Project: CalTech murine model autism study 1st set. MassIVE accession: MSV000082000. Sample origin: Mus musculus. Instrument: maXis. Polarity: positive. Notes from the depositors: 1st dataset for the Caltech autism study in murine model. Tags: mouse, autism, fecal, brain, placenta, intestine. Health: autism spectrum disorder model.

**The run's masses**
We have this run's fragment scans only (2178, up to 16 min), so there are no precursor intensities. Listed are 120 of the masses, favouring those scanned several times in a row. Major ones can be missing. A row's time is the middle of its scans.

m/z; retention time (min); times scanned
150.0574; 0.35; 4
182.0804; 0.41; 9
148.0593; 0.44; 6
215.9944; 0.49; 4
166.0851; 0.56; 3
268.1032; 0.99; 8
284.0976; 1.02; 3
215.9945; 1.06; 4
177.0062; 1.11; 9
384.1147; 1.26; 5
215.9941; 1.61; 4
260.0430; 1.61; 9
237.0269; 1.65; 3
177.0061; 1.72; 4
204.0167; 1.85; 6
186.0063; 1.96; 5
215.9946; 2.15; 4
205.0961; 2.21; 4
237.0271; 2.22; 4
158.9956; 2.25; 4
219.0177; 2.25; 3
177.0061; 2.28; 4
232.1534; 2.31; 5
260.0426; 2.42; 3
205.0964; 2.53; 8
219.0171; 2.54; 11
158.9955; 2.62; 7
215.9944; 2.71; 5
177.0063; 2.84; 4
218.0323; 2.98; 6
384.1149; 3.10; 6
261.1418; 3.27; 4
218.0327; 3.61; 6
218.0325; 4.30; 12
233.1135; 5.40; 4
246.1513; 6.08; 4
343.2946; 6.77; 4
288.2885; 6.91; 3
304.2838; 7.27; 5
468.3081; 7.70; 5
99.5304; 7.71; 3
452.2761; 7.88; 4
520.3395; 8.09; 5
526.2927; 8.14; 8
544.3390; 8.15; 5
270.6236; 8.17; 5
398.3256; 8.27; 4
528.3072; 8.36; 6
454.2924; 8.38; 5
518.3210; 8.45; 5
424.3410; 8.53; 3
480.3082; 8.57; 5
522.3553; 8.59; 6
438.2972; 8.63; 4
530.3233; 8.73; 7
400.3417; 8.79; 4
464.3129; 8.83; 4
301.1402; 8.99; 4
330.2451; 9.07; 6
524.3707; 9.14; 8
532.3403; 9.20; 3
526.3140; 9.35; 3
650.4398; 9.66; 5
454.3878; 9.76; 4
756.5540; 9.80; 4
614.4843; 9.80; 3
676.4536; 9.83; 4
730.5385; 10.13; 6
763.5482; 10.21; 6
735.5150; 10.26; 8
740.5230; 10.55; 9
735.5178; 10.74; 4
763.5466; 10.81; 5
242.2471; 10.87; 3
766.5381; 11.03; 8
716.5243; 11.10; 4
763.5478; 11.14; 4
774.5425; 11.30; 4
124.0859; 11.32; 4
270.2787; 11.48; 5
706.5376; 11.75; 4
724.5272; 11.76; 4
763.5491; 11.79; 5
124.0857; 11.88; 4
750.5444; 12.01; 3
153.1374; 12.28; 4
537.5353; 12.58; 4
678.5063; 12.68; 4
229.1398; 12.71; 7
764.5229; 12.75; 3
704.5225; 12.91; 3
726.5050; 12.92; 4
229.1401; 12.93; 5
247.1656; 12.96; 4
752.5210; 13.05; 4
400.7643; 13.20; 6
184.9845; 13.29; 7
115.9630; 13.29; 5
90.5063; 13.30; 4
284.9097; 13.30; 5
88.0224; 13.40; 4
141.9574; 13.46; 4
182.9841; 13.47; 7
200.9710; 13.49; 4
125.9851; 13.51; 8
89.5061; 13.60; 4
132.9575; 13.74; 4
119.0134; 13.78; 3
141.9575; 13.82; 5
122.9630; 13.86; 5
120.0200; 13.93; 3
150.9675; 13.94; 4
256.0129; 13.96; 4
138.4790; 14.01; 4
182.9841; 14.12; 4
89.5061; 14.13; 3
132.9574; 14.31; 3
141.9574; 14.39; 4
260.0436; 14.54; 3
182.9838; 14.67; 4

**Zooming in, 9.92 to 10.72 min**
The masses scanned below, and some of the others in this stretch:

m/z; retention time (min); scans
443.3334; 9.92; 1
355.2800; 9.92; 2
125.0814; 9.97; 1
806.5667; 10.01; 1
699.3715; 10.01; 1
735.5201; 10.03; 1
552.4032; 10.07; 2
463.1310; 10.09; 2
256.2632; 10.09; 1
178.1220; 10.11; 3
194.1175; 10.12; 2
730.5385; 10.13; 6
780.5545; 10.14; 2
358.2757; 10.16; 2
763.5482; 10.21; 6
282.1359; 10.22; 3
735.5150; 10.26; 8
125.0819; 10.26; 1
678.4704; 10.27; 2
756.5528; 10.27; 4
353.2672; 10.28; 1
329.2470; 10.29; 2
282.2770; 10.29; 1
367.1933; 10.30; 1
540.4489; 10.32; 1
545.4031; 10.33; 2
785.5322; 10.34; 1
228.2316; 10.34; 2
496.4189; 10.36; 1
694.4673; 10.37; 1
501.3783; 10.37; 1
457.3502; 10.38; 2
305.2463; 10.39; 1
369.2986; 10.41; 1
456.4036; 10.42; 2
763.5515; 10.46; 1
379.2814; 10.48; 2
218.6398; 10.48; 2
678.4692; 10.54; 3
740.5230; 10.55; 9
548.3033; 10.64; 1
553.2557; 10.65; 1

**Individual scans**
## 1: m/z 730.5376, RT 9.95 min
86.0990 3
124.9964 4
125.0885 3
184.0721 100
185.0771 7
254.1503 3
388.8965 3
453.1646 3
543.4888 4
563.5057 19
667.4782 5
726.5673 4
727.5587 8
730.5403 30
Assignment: PC 32:2, C40H76NO8P, [M+H]+; phosphatidylcholine by its class-specific fragments.
Peak assignments: 184.0721 C5H15NO4P+; 563.5057 C39H65NO+•; 730.5403 precursor

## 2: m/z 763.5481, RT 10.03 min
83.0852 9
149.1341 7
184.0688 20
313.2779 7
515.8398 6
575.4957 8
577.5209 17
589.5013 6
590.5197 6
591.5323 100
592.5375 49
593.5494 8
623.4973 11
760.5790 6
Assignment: Ion C41H80O10P+, likely [M+H]+ of C41H79O10P; structure open. (p = 0.94). Likely class: Glycerophospholipids.
Peak assignments: 83.0852 C6H11+; 589.5013 C34H69O7+; 591.5323 C38H71O4+; 593.5494 C38H73O4+; 623.4973 C34H72O7P+

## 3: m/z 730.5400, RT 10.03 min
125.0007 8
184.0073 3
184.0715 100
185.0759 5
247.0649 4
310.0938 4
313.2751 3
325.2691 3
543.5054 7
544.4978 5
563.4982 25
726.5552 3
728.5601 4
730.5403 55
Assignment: PC 32:2, C40H76NO8P, [M+H]+; phosphatidylcholine by its class-specific fragments.
Peak assignments: 184.0715 C5H15NO4P+; 563.4982 C36H67O4+; 730.5403 precursor

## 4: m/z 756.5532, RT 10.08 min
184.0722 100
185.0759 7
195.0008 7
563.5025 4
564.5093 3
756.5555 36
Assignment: Level 3: PC 34:3 | C42H78NO8P | [M+H]+.
Peak assignments: 184.0722 C5H15NO4P+; 563.5025 C36H67O4+; 756.5555 precursor

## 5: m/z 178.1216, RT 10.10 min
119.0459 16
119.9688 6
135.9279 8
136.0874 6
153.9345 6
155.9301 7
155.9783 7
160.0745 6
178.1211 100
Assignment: Ion formula probably C11H16NO+. A better scan would help confirm this.

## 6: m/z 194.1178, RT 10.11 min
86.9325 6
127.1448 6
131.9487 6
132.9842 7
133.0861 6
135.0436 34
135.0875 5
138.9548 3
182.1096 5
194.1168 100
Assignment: Ion formula probably C11H16NO2+.

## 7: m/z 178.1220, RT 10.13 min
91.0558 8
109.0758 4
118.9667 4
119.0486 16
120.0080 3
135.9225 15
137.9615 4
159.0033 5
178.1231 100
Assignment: Composition C11H16NO+; not identified further.

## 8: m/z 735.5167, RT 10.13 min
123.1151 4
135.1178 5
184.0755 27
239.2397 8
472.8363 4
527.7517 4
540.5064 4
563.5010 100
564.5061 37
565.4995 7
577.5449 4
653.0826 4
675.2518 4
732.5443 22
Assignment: Ion C39H76O10P+, likely [M+H]+ of C39H75O10P; structure open. (p = 0.98). Likely class: Glycerophospholipids.
Peak assignments: 123.1151 C9H15+; 563.5010 C36H67O4+

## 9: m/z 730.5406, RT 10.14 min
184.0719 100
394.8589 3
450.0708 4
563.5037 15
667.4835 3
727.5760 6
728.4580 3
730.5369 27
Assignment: Level 3: PC 32:2 | C40H76NO8P | [M+H]+. Sum composition; the individual chains are not resolved.
Peak assignments: 184.0719 C5H15NO4P+; 730.5369 precursor

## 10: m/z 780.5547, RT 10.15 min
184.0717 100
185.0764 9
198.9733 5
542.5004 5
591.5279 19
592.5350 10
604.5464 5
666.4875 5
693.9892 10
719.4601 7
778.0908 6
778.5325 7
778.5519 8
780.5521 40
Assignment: Level 3: PC 36:5 | C44H78NO8P | [M+H]+. Only the total of carbons and double bonds is known.
Peak assignments: 184.0717 C5H15NO4P+; 591.5279 C38H71O4+; 780.5521 precursor

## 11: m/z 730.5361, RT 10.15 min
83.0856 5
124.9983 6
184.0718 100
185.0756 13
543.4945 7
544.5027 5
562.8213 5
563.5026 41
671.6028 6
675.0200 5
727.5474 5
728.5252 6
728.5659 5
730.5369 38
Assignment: Fragments are those of a phosphatidylcholine. Mass fits PC 32:2, C40H76NO8P, as [M+H]+.
Peak assignments: 83.0856 C6H11+; 124.9983 C2H6O4P+; 184.0718 C5H15NO4P+; 543.4945 C33H67O5+; 563.5026 C36H67O4+; 730.5369 precursor

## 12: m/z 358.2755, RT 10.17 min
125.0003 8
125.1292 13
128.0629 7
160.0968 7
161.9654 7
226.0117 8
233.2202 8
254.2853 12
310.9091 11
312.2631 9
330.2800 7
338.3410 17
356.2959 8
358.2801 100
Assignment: Losses from the precursor: CO to 330.2800. No confident formula. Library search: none.

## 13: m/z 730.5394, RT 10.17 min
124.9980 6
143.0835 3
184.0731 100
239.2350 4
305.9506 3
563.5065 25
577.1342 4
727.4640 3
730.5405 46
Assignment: Likely the lipid PC 32:2 (C40H76NO8P, [M+H]+). (p = 0.75).
Peak assignments: 124.9980 C2H6O4P+; 184.0731 C5H15NO4P+; 239.2350 C16H31O+; 563.5065 C39H65NO+•; 730.5405 precursor

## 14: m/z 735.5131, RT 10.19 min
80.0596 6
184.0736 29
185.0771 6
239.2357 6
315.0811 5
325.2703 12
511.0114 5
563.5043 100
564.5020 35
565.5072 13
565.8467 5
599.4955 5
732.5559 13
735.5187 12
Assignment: Ion C39H76O10P+, likely [M+H]+ of C39H75O10P; structure open. (p = 0.85). Likely class: Glycerophospholipids.
Peak assignments: 239.2357 C16H31O+; 325.2703 C20H37O3+; 563.5043 C36H67O4+; 735.5187 precursor

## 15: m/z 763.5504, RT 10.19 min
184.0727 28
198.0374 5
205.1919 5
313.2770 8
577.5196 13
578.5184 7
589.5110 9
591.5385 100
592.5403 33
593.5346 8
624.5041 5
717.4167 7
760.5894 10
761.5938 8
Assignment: Composition C41H80O10P+; not identified further.

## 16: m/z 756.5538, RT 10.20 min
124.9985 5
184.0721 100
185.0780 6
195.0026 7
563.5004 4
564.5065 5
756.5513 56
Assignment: Level 3: PC 34:3 | C42H78NO8P | [M+H]+.
Peak assignments: 124.9985 C2H6O4P+; 184.0721 C5H15NO4P+; 563.5004 C36H67O4+; 564.5065 C32H71NO4P+; 756.5513 precursor

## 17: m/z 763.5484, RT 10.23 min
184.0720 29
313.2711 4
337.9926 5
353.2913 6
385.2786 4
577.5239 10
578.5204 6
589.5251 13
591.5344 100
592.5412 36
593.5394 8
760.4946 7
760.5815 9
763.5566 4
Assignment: Ion C41H80O10P+, likely [M+H]+ of C41H79O10P; structure open. (p = 0.94). Likely class: Glycerophospholipids.
Peak assignments: 313.2711 C19H37O3+; 589.5251 C35H74O4P+; 591.5344 C38H71O4+

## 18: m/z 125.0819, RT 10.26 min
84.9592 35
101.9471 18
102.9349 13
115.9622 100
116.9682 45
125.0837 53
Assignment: Reads as inorganic or metal-containing ion. (p = 0.80)

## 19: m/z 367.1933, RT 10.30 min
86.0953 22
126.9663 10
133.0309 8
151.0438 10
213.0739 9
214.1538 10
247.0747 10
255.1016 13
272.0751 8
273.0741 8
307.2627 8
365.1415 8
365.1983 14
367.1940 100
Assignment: No confident formula. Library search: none.

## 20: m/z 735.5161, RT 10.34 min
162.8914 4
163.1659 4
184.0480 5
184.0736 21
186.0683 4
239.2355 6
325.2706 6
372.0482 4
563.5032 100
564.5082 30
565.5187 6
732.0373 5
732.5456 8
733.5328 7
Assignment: Ion formula probably C39H76O10P+.
Peak assignments: 239.2355 C16H31O+; 325.2706 C20H37O3+; 563.5032 C36H67O4+; 565.5187 C36H69O4+

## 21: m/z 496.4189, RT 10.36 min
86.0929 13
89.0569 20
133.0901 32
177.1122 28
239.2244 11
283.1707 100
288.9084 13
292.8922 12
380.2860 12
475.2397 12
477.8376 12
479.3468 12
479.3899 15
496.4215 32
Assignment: Ion C26H58NO7+, likely [M+NH4]+ of C26H54O7; structure open. Some main peaks are unassigned, so the spectrum may be mixed.

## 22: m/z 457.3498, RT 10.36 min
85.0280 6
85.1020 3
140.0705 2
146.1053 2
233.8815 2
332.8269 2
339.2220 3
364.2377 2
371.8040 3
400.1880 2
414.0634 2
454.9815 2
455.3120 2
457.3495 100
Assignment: No confident formula. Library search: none.

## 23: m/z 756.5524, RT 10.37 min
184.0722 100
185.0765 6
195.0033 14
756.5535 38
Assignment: Level 3: PC 34:3 | C42H78NO8P | [M+H]+.
Peak assignments: 184.0722 C5H15NO4P+; 195.0033 C5H8O6P+; 756.5535 precursor

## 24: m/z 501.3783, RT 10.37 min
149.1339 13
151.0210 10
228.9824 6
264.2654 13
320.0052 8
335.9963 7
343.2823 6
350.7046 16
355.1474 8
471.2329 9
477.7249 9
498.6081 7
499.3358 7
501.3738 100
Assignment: Ion formula probably C26H54NaO7+. This ion alone may not settle the call.

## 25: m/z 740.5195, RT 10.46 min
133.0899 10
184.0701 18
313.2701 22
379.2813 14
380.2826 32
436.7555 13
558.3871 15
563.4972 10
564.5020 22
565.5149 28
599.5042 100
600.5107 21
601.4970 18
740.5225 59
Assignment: Composition C41H75NO8P+; not identified further. (p = 0.99). Likely class: Glycerophospholipids.
Peak assignments: 313.2701 C19H37O3+; 379.2813 C23H39O4+; 558.3871 C30H57NO6P+; 563.4972 C36H67O4+; 565.5149 C36H69O4+; 599.5042 C39H67O4+; 600.5107 C35H71NO4P+; 740.5225 precursor

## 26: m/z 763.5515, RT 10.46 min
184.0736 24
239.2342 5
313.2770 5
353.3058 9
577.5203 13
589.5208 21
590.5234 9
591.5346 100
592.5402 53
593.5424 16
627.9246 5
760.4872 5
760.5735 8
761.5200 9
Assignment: Ion C41H80O10P+, likely [M+H]+ of C41H79O10P; structure open. (p = 0.95).
Peak assignments: 239.2342 C16H31O+; 353.3058 C22H41O3+; 577.5203 C37H69O4+; 591.5346 C38H71O4+

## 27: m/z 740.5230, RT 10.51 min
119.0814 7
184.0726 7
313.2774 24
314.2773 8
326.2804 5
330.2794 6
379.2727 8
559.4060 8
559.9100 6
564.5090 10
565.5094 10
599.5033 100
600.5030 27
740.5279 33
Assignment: Composition C41H75NO8P+; not identified further. (p = 1.00). Likely class: Glycerophospholipids.
Peak assignments: 184.0726 C5H15NO4P+; 330.2794 C22H36NO+; 559.4060 C31H60O6P+; 599.5033 C39H67O4+

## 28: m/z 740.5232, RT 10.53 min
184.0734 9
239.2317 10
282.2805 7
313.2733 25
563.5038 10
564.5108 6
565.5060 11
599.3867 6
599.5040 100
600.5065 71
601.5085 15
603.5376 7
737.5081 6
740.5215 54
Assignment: Composition C41H75NO8P+; not identified further. (p = 1.00). Likely class: Glycerophospholipids.
Peak assignments: 313.2733 C19H37O3+; 599.5040 C39H67O4+; 600.5065 C35H71NO4P+; 740.5215 precursor

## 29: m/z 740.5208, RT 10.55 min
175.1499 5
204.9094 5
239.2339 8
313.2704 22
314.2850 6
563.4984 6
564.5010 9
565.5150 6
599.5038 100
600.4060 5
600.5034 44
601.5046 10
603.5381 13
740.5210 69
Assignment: Level 3: PE 36:4 | C41H74NO8P | [M+H]+.
Peak assignments: 239.2339 C16H31O+; 313.2704 C19H37O3+; 563.4984 C36H67O4+; 565.5150 C36H69O4+; 599.5038 C39H67O4+

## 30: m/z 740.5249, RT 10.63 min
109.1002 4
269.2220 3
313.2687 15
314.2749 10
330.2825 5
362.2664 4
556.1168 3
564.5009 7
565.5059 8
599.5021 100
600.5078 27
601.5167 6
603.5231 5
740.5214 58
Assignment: Fragments are those of a phosphatidylethanolamine. Mass fits PE 36:4, C41H74NO8P, as [M+H]+.
Peak assignments: 599.5021 C39H67O4+; 601.5167 C39H69O4+; 740.5214 precursor

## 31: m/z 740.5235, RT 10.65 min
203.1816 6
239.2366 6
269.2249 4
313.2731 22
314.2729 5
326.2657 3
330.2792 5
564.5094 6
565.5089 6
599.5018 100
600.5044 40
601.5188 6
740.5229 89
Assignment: Level 3: PE 36:4 | C41H74NO8P | [M+H]+.
Peak assignments: 239.2366 C16H31O+; 269.2249 C20H29+; 313.2731 C19H37O3+; 330.2792 C22H36NO+; 599.5018 C39H67O4+; 601.5188 C39H69O4+; 740.5229 precursor

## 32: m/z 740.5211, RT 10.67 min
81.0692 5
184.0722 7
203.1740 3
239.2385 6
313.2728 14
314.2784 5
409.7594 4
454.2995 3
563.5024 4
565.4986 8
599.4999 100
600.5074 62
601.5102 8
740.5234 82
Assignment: Composition C41H75NO8P+; not identified further. (p = 1.00). Likely class: Glycerophospholipids.
Peak assignments: 81.0692 C6H9+; 184.0722 C5H15NO4P+; 313.2728 C19H37O3+; 565.4986 C39H65O2+; 599.4999 C39H67O4+; 600.5074 C35H71NO4P+; 740.5234 precursor

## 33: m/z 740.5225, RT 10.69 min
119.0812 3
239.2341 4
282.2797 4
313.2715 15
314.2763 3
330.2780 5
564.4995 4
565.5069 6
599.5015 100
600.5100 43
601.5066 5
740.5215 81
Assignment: PE 36:4, C41H74NO8P, [M+H]+; phosphatidylethanolamine by its class-specific fragments. Only the total of carbons and double bonds is known.
Peak assignments: 282.2797 C18H36NO+; 313.2715 C19H37O3+; 330.2780 C22H36NO+; 599.5015 C39H67O4+; 600.5100 C35H71NO4P+; 740.5215 precursor

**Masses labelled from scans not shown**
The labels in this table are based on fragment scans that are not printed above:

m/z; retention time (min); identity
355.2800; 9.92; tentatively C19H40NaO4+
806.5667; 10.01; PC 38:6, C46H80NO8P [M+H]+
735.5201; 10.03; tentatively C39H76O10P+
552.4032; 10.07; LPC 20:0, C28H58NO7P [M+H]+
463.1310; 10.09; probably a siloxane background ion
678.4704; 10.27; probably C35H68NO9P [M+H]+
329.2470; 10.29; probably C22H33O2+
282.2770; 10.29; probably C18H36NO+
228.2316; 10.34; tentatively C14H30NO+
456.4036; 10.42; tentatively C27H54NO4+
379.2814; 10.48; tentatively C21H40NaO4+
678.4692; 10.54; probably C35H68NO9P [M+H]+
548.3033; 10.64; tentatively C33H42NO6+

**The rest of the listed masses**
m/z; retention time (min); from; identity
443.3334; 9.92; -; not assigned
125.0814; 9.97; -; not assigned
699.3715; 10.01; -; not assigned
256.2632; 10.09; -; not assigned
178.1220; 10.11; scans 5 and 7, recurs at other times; tentatively C11H16NO+ (perhaps background, or a peak's tail)
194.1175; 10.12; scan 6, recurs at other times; tentatively C11H16NO2+ (perhaps background, or a peak's tail)
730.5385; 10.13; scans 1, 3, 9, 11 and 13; PC 32:2, C40H76NO8P [M+H]+
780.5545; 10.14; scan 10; PC 36:5, C44H78NO8P [M+H]+
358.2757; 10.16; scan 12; not assigned
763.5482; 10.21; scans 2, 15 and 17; probably C41H79O10P [M+H]+
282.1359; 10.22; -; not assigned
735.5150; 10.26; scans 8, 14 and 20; probably C39H75O10P [M+H]+
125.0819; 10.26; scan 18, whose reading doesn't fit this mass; not assigned
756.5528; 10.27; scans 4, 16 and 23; PC 34:3, C42H78NO8P [M+H]+
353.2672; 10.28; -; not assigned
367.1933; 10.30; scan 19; not assigned
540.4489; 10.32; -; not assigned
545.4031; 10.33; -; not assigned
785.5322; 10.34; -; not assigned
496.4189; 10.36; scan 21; probably C26H54O7 [M+NH4]+ (the spectrum may be mixed)
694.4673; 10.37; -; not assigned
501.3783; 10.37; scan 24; tentatively C26H54NaO7+
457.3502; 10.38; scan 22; not assigned
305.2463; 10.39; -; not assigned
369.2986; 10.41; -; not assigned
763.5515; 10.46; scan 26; probably C41H79O10P [M+H]+
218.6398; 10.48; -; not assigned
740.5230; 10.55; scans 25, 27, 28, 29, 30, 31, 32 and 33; PE 36:4, C41H74NO8P [M+H]+
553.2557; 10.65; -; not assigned